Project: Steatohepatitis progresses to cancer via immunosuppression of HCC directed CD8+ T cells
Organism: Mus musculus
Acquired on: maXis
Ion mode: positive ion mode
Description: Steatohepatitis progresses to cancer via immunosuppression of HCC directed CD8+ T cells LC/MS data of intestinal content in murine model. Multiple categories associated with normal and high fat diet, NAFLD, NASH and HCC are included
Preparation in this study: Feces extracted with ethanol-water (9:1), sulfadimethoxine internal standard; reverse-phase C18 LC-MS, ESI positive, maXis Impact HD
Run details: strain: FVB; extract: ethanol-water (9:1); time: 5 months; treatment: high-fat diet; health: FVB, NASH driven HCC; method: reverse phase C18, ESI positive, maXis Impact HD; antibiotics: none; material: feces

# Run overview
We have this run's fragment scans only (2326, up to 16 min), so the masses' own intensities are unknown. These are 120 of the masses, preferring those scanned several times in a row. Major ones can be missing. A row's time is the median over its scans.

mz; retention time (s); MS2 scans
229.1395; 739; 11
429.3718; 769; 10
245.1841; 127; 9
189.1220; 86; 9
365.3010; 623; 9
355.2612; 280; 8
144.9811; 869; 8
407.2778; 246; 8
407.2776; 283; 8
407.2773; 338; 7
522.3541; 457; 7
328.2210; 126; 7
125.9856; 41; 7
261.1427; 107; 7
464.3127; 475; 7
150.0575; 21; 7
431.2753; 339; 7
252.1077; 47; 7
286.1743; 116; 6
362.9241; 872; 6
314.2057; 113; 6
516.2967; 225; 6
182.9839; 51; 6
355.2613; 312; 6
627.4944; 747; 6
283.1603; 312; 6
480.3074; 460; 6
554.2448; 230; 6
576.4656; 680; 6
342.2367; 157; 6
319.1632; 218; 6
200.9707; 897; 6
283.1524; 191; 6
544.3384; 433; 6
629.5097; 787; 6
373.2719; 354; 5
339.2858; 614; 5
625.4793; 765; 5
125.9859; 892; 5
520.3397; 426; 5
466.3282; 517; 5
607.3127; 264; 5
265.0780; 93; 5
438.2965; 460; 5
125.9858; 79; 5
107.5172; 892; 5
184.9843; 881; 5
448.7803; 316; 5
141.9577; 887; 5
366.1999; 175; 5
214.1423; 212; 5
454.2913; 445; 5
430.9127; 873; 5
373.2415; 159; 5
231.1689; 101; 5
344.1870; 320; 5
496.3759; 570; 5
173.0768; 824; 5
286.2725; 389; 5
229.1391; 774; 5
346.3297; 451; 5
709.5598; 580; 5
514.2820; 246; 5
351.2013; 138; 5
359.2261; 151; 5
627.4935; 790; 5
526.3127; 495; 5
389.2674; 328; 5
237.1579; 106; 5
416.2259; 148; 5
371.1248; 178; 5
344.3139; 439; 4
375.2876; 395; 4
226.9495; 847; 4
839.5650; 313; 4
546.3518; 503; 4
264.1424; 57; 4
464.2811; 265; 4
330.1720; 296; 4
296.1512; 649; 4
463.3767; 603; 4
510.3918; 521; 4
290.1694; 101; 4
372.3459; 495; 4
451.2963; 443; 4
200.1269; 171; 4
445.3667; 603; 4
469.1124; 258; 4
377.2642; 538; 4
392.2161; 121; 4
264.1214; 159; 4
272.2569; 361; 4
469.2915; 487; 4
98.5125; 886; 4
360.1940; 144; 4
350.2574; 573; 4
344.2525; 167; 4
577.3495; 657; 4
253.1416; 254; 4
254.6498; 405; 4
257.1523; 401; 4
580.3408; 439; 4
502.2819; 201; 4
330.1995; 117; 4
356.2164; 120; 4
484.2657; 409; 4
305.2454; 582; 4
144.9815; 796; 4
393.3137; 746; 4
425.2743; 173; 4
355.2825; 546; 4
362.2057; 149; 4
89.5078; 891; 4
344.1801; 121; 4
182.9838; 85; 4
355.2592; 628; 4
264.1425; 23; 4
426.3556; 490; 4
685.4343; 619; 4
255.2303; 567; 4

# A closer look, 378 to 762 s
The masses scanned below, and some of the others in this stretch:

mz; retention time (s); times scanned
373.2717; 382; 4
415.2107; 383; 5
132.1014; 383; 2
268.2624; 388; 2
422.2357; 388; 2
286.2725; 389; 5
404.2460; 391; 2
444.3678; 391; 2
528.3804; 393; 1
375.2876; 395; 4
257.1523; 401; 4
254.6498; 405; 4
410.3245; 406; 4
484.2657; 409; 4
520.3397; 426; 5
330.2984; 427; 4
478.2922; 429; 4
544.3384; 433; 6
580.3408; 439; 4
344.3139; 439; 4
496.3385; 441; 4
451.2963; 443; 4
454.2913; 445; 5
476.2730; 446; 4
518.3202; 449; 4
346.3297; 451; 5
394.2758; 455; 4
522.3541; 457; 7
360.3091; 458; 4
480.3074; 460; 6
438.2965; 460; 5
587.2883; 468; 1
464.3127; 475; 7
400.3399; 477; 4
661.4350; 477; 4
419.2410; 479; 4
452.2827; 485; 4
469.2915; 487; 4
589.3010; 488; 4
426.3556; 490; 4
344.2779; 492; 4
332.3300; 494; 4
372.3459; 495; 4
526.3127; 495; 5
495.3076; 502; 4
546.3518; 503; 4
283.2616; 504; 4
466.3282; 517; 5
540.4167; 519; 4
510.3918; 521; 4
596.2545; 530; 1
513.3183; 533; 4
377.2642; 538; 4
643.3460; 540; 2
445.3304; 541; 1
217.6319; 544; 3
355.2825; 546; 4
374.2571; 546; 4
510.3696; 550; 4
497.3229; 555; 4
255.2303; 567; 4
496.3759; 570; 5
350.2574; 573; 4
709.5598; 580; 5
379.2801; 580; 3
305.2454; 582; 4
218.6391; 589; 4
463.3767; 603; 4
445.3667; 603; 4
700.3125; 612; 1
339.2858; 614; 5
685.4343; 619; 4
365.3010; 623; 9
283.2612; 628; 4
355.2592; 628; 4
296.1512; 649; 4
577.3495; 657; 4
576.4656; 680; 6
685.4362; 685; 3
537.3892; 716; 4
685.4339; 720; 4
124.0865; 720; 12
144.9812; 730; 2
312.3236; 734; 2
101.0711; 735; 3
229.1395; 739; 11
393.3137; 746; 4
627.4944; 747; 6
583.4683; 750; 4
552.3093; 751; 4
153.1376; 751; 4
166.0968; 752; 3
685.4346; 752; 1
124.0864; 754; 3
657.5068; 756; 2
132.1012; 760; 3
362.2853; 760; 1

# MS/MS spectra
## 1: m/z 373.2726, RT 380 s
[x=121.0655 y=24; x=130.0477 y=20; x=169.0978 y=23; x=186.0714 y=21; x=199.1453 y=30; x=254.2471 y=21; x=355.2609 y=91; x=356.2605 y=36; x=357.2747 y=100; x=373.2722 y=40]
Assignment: Best ion formula, uncertain: C24H37O3+. Much of the strong signal is not assigned to this ion.

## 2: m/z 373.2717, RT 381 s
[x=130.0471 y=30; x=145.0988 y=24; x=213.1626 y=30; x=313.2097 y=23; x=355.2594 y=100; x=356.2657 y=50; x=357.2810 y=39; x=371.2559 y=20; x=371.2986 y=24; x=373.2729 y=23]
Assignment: Best ion formula, uncertain: C24H37O3+.

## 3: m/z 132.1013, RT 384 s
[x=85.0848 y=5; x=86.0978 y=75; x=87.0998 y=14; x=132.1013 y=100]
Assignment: Composition C6H14NO2+; not identified further.

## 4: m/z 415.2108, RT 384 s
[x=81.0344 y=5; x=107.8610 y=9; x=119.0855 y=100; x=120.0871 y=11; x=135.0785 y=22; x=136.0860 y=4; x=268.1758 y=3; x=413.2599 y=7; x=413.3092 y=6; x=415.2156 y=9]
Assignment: Best ion formula, uncertain: C24H31O6+. Confidence 0.61.
Ranked candidates for C24H30O6 [M+H]+:
Austinoneol, C=C1C2(C)CC3=C(C)C4(C=CC(=O)OC4(C)C)CCC3(C)C1(C(=O)OC)C(=O)C2O 0.14
other 0.86
Peak assignments:
81.0344: C5H5O+
119.0855: C9H11+
135.0785: C9H11O+

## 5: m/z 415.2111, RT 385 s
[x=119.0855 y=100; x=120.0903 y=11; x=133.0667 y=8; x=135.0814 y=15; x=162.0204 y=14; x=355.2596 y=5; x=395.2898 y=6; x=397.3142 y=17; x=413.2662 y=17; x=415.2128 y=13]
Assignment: Ion C24H31O6+, likely [M+H]+ of C24H30O6; structure open. Confidence 0.83.
Peak assignments:
119.0855: C9H11+
135.0814: C9H11O+
415.2128: C24H31O6+ (precursor)

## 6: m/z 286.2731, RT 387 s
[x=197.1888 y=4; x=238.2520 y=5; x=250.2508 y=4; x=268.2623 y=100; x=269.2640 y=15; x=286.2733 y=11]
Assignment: Ion C17H36NO2+, likely [M+H]+ of C17H35NO2; structure open. This scan alone may not settle the call. Confidence 0.85.
Peak assignments:
238.2520: C16H32N+ (CH4O2 lost)
268.2623: C17H34NO+ (H2O lost)
286.2733: C17H36NO2+ (precursor)

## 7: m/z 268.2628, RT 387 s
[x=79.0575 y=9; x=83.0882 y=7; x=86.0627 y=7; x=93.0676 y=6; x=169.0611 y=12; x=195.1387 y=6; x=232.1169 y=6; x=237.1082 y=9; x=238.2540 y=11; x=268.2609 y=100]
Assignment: Best ion formula, uncertain: C17H34NO+. This scan alone may not settle the call.

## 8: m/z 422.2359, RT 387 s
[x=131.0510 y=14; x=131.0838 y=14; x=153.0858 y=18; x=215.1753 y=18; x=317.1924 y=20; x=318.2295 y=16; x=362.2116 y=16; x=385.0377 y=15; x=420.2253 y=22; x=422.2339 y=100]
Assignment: Best ion formula, uncertain: C23H36NO4S+. This scan alone may not settle the call.

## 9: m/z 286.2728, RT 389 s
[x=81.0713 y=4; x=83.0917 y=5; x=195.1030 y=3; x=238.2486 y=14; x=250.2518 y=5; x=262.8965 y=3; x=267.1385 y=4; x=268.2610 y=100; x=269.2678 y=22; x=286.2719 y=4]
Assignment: Ion C17H36NO2+, likely [M+H]+ of C17H35NO2; structure open. This scan alone may not settle the call. Confidence 0.75.
Peak assignments:
250.2518: C17H32N+ (2 H2O lost)
268.2610: C17H34NO+ (H2O lost)
286.2719: C17H36NO2+ (precursor)

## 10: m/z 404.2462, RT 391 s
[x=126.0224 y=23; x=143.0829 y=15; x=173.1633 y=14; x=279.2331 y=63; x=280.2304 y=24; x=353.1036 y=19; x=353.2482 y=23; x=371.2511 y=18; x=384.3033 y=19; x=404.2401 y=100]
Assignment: Best ion formula, uncertain: C20H38NO5S+. This scan alone may not settle the call.

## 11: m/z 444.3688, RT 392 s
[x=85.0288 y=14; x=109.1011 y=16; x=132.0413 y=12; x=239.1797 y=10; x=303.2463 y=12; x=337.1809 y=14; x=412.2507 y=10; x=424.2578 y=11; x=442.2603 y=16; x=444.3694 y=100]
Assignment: Best ion formula, uncertain: C25H50NO5+. This scan alone may not settle the call.

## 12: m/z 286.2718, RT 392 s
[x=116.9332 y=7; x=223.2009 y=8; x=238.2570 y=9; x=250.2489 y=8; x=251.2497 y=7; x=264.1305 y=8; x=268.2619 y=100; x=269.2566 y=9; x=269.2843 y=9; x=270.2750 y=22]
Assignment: Best ion formula, uncertain: C17H36NO2+. Confidence 0.65.
Peak assignments:
250.2489: C17H32N+ (2 H2O lost)
268.2619: C17H34NO+ (H2O lost)

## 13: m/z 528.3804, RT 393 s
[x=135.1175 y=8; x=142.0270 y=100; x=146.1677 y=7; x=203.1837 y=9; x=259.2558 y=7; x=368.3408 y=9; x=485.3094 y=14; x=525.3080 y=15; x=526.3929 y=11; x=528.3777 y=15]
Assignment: Low-mass fragments fit 135.1175 C10H15+. Formula: undetermined. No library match.

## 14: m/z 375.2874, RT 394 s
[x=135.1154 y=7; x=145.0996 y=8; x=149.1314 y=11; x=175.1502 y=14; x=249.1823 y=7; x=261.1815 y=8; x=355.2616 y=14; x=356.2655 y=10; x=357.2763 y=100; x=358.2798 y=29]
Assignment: Best ion formula, uncertain: C24H39O3+. Confidence 0.86. Class: Steroids and steroid derivatives.
Peak assignments:
135.1154: C10H15+
145.0996: C11H13+
149.1314: C11H17+
249.1823: C16H25O2+ (C8H14O lost)
261.1815: C17H25O2+ (C7H14O lost)
357.2763: C24H37O2+ (H2O lost)

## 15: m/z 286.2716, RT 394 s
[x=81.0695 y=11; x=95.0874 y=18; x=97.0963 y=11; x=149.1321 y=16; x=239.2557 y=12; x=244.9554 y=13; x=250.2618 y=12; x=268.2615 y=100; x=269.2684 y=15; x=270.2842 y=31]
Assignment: Ion C17H36NO2+, likely [M+H]+ of C17H35NO2; structure open. This scan alone may not settle the call. Confidence 0.77.
Peak assignments:
81.0695: C6H9+
149.1321: C11H17+
268.2615: C17H34NO+ (H2O lost)

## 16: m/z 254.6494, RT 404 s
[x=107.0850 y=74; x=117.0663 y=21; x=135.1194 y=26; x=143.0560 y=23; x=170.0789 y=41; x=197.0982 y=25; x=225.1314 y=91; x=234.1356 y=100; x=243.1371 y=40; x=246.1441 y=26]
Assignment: Formula: undetermined. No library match.

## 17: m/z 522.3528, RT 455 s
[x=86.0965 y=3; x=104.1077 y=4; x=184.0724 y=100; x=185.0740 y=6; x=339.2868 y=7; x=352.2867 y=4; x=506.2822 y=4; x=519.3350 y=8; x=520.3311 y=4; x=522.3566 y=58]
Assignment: LPC 18:1, C26H52NO7P, [M+H]+; lysophosphatidylcholine by its class-specific fragments.
Peak assignments:
184.0724: C5H15NO4P+
339.2868: C21H39O3+ (C5H14NO4P lost)
522.3566: C26H53NO7P+ (precursor)

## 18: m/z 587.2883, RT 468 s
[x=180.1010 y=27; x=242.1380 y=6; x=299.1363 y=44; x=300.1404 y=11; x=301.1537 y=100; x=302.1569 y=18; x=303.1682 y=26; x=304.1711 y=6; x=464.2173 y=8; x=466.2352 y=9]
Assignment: Ion C33H39N4O6+, likely [M+H]+ of C33H38N4O6; structure open. Confidence 0.90.
Peak assignments:
180.1010: C10H14NO2+
242.1380: C12H20NO4+
301.1537: C17H21N2O3+
303.1682: C17H23N2O3+

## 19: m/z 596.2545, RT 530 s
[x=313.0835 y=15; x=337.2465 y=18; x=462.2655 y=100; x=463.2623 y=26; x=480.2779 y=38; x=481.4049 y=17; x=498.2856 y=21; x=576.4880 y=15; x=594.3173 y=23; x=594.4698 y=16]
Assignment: Best ion formula, uncertain: C26H46NO10S2+. Confidence 0.59.
Ranked candidates for C26H45NO10S2 [M+H]+:
3-Sulfocholyltaurine, CC(CCC(=O)NCCS(=O)(=O)O)C1CCC2C3C(O)CC4CC(OS(=O)(=O)O)CCC4(C)C3CC(O)C12C 0.19
CC(CCC(=O)NCCS(=O)(=O)O)C1CCC2C3C(OS(=O)(=O)O)CC4CC(O)CCC4(C)C3CC(O)C12C 0.05
CC(CCC(=O)NCCS(=O)(=O)O)C1CCC2C3C(OS(=O)(=O)O)C(O)C4CC(O)CCC4(C)C3CCC12C 0.04
other 0.72
Peak assignments:
313.0835: C21H13O3+
498.2856: C26H44NO6S+ (H2O4S lost)

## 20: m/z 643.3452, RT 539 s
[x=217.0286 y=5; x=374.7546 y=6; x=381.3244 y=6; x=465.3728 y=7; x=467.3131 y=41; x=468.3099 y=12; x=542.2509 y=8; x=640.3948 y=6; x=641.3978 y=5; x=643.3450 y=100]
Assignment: Best ion formula, uncertain: C34H52NaO10+. Confidence 0.52.

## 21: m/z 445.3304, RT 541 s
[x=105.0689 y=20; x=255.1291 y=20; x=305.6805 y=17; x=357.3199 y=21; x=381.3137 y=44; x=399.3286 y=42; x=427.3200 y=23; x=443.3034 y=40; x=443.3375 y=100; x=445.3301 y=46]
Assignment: Neutral losses: H2O to 427.3200, CH2O2 + H2O to 381.3137. Formula: undetermined. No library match.

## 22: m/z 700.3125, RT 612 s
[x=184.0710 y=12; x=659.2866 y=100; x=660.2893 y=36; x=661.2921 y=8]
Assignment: Tentative formulas, best first: C40H46NO10+ 0.10. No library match.

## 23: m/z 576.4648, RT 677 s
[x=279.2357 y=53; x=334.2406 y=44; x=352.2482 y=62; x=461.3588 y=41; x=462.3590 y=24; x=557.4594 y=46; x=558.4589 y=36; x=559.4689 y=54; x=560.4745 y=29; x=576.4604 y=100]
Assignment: Best ion formula, uncertain: C32H66NO5S+. This scan alone may not settle the call.

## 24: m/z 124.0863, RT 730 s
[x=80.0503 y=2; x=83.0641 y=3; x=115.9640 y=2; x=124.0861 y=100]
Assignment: Best ion formula, uncertain: C6H10N3+.

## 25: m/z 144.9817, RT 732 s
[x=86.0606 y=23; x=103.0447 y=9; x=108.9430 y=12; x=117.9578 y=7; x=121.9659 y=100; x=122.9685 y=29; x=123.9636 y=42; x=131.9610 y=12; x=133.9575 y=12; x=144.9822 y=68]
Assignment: Likely inorganic or metal-containing ion. Confidence 0.80.

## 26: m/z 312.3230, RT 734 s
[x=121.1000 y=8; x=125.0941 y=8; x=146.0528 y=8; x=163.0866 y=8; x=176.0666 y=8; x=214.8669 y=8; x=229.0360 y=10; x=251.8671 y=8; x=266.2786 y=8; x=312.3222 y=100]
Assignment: Best ion formula, uncertain: C20H42NO+. This scan alone may not settle the call.

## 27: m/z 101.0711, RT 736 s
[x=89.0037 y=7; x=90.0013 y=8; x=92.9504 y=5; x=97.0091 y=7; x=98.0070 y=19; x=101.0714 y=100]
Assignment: Best ion formula, uncertain: C4H9N2O+. This scan alone may not settle the call.

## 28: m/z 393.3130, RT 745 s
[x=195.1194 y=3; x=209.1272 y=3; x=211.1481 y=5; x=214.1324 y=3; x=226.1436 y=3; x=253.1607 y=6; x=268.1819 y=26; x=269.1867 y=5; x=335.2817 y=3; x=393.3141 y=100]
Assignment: Best ion formula, uncertain: C28H41O+. This scan alone may not settle the call. Confidence 0.71.
Ranked candidates for C28H40O [M+H]+:
Ergosta-4,6,8(14),22-tetraen-3-one, CC(C)C(C)C=CC(C)C1CCC2=C3C=CC4=CC(=O)CCC4(C)C3CCC21C 0.29
other 0.71
Peak assignments:
211.1481: C16H19+ (C12H22O lost)
393.3141: C28H41O+ (precursor)

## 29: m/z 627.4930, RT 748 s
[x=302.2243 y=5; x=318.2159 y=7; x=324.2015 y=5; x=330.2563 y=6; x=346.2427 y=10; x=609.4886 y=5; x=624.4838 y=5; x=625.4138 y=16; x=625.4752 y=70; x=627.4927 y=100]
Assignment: Best ion formula, uncertain: C40H67O5+. This scan alone may not settle the call.

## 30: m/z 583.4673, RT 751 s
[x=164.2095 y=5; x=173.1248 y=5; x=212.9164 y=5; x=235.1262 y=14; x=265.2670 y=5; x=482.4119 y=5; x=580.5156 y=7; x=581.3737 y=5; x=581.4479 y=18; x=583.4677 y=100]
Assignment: Best ion formula, uncertain: C36H64NaO4+. Another ion of the same compound would help confirm this.

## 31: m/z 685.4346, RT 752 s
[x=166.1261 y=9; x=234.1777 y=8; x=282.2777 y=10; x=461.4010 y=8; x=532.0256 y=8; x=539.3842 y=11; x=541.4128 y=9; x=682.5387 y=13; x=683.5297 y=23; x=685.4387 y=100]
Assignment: Best ion formula, uncertain: C42H63NaO4P+. Another ion of the same compound would help confirm this.

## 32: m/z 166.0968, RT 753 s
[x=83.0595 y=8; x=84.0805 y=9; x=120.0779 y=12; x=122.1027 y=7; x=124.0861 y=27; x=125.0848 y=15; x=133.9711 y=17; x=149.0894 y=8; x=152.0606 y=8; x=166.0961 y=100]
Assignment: Best ion formula, uncertain: C8H12N3O+. This scan alone may not settle the call.

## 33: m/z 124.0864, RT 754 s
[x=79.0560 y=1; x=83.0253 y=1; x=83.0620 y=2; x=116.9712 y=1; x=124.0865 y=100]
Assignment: Composition C6H10N3+; not identified further. This scan alone may not settle the call.

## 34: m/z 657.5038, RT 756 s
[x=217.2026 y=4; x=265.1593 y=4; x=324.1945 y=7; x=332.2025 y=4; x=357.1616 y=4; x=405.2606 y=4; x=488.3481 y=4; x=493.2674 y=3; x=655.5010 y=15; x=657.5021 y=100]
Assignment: Best ion formula, uncertain: C39H70NaO6+. Another ion of the same compound would help confirm this.

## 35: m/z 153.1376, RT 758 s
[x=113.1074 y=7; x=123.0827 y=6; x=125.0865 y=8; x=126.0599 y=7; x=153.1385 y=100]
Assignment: Best ion formula, uncertain: C9H17N2+. This scan alone may not settle the call.

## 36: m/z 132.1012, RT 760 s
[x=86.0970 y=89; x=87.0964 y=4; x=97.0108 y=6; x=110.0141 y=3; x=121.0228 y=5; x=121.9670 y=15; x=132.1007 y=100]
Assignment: Tentatively Leucine, CC(C)CC(N)C(=O)O or a related isomer (C6H13NO2, [M+H]+). Confidence 0.51. Class: Carboxylic acids and derivatives.
Peak assignments:
86.0970: C5H12N+ (CH2O2 lost)
132.1007: C6H14NO2+ (precursor)

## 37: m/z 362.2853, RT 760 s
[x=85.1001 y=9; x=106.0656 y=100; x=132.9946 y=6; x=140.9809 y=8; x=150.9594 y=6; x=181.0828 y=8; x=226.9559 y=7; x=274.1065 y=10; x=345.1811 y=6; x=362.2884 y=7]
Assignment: Low-mass fragments fit 85.1001 C6H13+. Tentative formulas, best first: C26H36N+ 0.39. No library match.

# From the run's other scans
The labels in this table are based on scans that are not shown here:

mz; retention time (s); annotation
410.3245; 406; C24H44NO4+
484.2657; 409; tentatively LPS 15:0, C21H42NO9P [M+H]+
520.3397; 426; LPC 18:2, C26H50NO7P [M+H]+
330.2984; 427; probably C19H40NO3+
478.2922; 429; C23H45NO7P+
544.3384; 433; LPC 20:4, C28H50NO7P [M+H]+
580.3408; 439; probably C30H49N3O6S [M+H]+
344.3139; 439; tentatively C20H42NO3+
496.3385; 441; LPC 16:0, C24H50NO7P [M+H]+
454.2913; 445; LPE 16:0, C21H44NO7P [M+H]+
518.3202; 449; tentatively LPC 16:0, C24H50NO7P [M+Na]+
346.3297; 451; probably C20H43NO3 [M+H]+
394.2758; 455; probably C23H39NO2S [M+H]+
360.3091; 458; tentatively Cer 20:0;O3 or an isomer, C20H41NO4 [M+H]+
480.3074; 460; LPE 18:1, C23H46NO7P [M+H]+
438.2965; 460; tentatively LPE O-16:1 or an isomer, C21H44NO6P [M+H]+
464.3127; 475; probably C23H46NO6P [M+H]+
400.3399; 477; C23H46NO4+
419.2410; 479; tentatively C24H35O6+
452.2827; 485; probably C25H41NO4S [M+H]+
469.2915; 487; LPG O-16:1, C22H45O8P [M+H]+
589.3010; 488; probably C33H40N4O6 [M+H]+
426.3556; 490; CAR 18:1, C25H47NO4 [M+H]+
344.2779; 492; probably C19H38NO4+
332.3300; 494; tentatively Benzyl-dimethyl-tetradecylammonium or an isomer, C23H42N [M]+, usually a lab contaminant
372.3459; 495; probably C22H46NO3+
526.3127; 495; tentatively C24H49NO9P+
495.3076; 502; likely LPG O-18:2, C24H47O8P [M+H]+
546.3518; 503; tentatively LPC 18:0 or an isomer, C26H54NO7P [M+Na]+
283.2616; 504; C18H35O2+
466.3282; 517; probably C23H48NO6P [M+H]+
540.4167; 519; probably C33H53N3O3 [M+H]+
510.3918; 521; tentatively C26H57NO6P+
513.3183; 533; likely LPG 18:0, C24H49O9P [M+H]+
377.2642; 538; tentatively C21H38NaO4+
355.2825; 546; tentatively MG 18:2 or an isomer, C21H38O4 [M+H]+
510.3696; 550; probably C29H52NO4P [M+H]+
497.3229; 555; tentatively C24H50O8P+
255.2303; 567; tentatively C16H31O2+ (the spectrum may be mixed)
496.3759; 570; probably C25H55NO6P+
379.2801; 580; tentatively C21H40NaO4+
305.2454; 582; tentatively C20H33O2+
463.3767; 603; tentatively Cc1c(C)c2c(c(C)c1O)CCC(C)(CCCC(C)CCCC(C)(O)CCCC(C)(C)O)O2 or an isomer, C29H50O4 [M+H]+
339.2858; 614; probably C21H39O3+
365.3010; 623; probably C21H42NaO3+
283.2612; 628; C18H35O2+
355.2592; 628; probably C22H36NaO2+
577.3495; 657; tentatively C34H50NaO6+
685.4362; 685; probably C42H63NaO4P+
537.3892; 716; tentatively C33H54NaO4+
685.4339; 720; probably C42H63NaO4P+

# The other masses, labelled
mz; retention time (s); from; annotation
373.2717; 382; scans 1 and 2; tentatively C24H37O3+ (the spectrum may be mixed)
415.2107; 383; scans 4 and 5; probably C24H30O6 [M+H]+
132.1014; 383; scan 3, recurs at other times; probably C6H14NO2+ (perhaps background, or a peak's tail)
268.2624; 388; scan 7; tentatively C17H34NO+
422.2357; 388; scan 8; tentatively C23H36NO4S+
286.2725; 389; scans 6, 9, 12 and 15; probably C17H35NO2 [M+H]+
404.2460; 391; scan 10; tentatively C20H38NO5S+
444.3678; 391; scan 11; tentatively C25H50NO5+
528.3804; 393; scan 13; not assigned
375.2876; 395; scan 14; tentatively C24H39O3+
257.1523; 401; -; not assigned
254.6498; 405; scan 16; not assigned
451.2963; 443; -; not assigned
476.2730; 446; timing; probably [M+Na]+ of the molecule that gives 454.2913 (LPE 16:0)
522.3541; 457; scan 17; LPC 18:1, C26H52NO7P [M+H]+
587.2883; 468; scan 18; probably C33H38N4O6 [M+H]+
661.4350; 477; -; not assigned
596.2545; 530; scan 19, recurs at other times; tentatively C26H46NO10S2+ (perhaps background, or a peak's tail)
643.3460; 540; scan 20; tentatively C34H52NaO10+
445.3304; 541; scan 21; not assigned
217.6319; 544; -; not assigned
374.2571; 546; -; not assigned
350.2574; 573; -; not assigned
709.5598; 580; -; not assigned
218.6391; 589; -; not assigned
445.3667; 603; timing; probably [M+H-H2O]+ of the molecule that gives 463.3767 (C29H50O4)
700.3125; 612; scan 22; not assigned
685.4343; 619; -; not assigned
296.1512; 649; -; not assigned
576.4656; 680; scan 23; tentatively C32H66NO5S+
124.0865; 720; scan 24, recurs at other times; tentatively C6H10N3+ (perhaps background, or a peak's tail)
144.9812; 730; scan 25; probably an inorganic or metal-containing ion
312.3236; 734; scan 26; tentatively C20H42NO+
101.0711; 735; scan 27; tentatively C4H9N2O+
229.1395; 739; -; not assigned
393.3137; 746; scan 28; tentatively C28H41O+
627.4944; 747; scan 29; tentatively C40H67O5+
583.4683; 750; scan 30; tentatively C36H64NaO4+
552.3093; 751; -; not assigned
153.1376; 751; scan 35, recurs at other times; tentatively C9H17N2+ (perhaps background, or a peak's tail)
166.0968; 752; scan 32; tentatively C8H12N3O+
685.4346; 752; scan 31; tentatively C42H63NaO4P+
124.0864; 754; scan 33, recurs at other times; probably C6H10N3+ (perhaps background, or a peak's tail)
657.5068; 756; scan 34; tentatively C39H70NaO6+
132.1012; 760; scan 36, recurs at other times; tentatively Leucine or an isomer, C6H13NO2 [M+H]+ (perhaps background, or a peak's tail)
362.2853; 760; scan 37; not assigned

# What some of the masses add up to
- At 445 s, 2 masses probably come from one molecule, LPE 16:0 (C21H44NO7P): 454.2913 [M+H]+ and 476.2730 [M+Na]+.
- At 603 s, 2 masses probably come from one molecule, tentatively Cc1c(C)c2c(c(C)c1O)CCC(C)(CCCC(C)CCCC(C)(O)CCCC(C)(C)O)O2 or an isomer (C29H50O4): 463.3767 [M+H]+ and 445.3667 [M+H-H2O]+.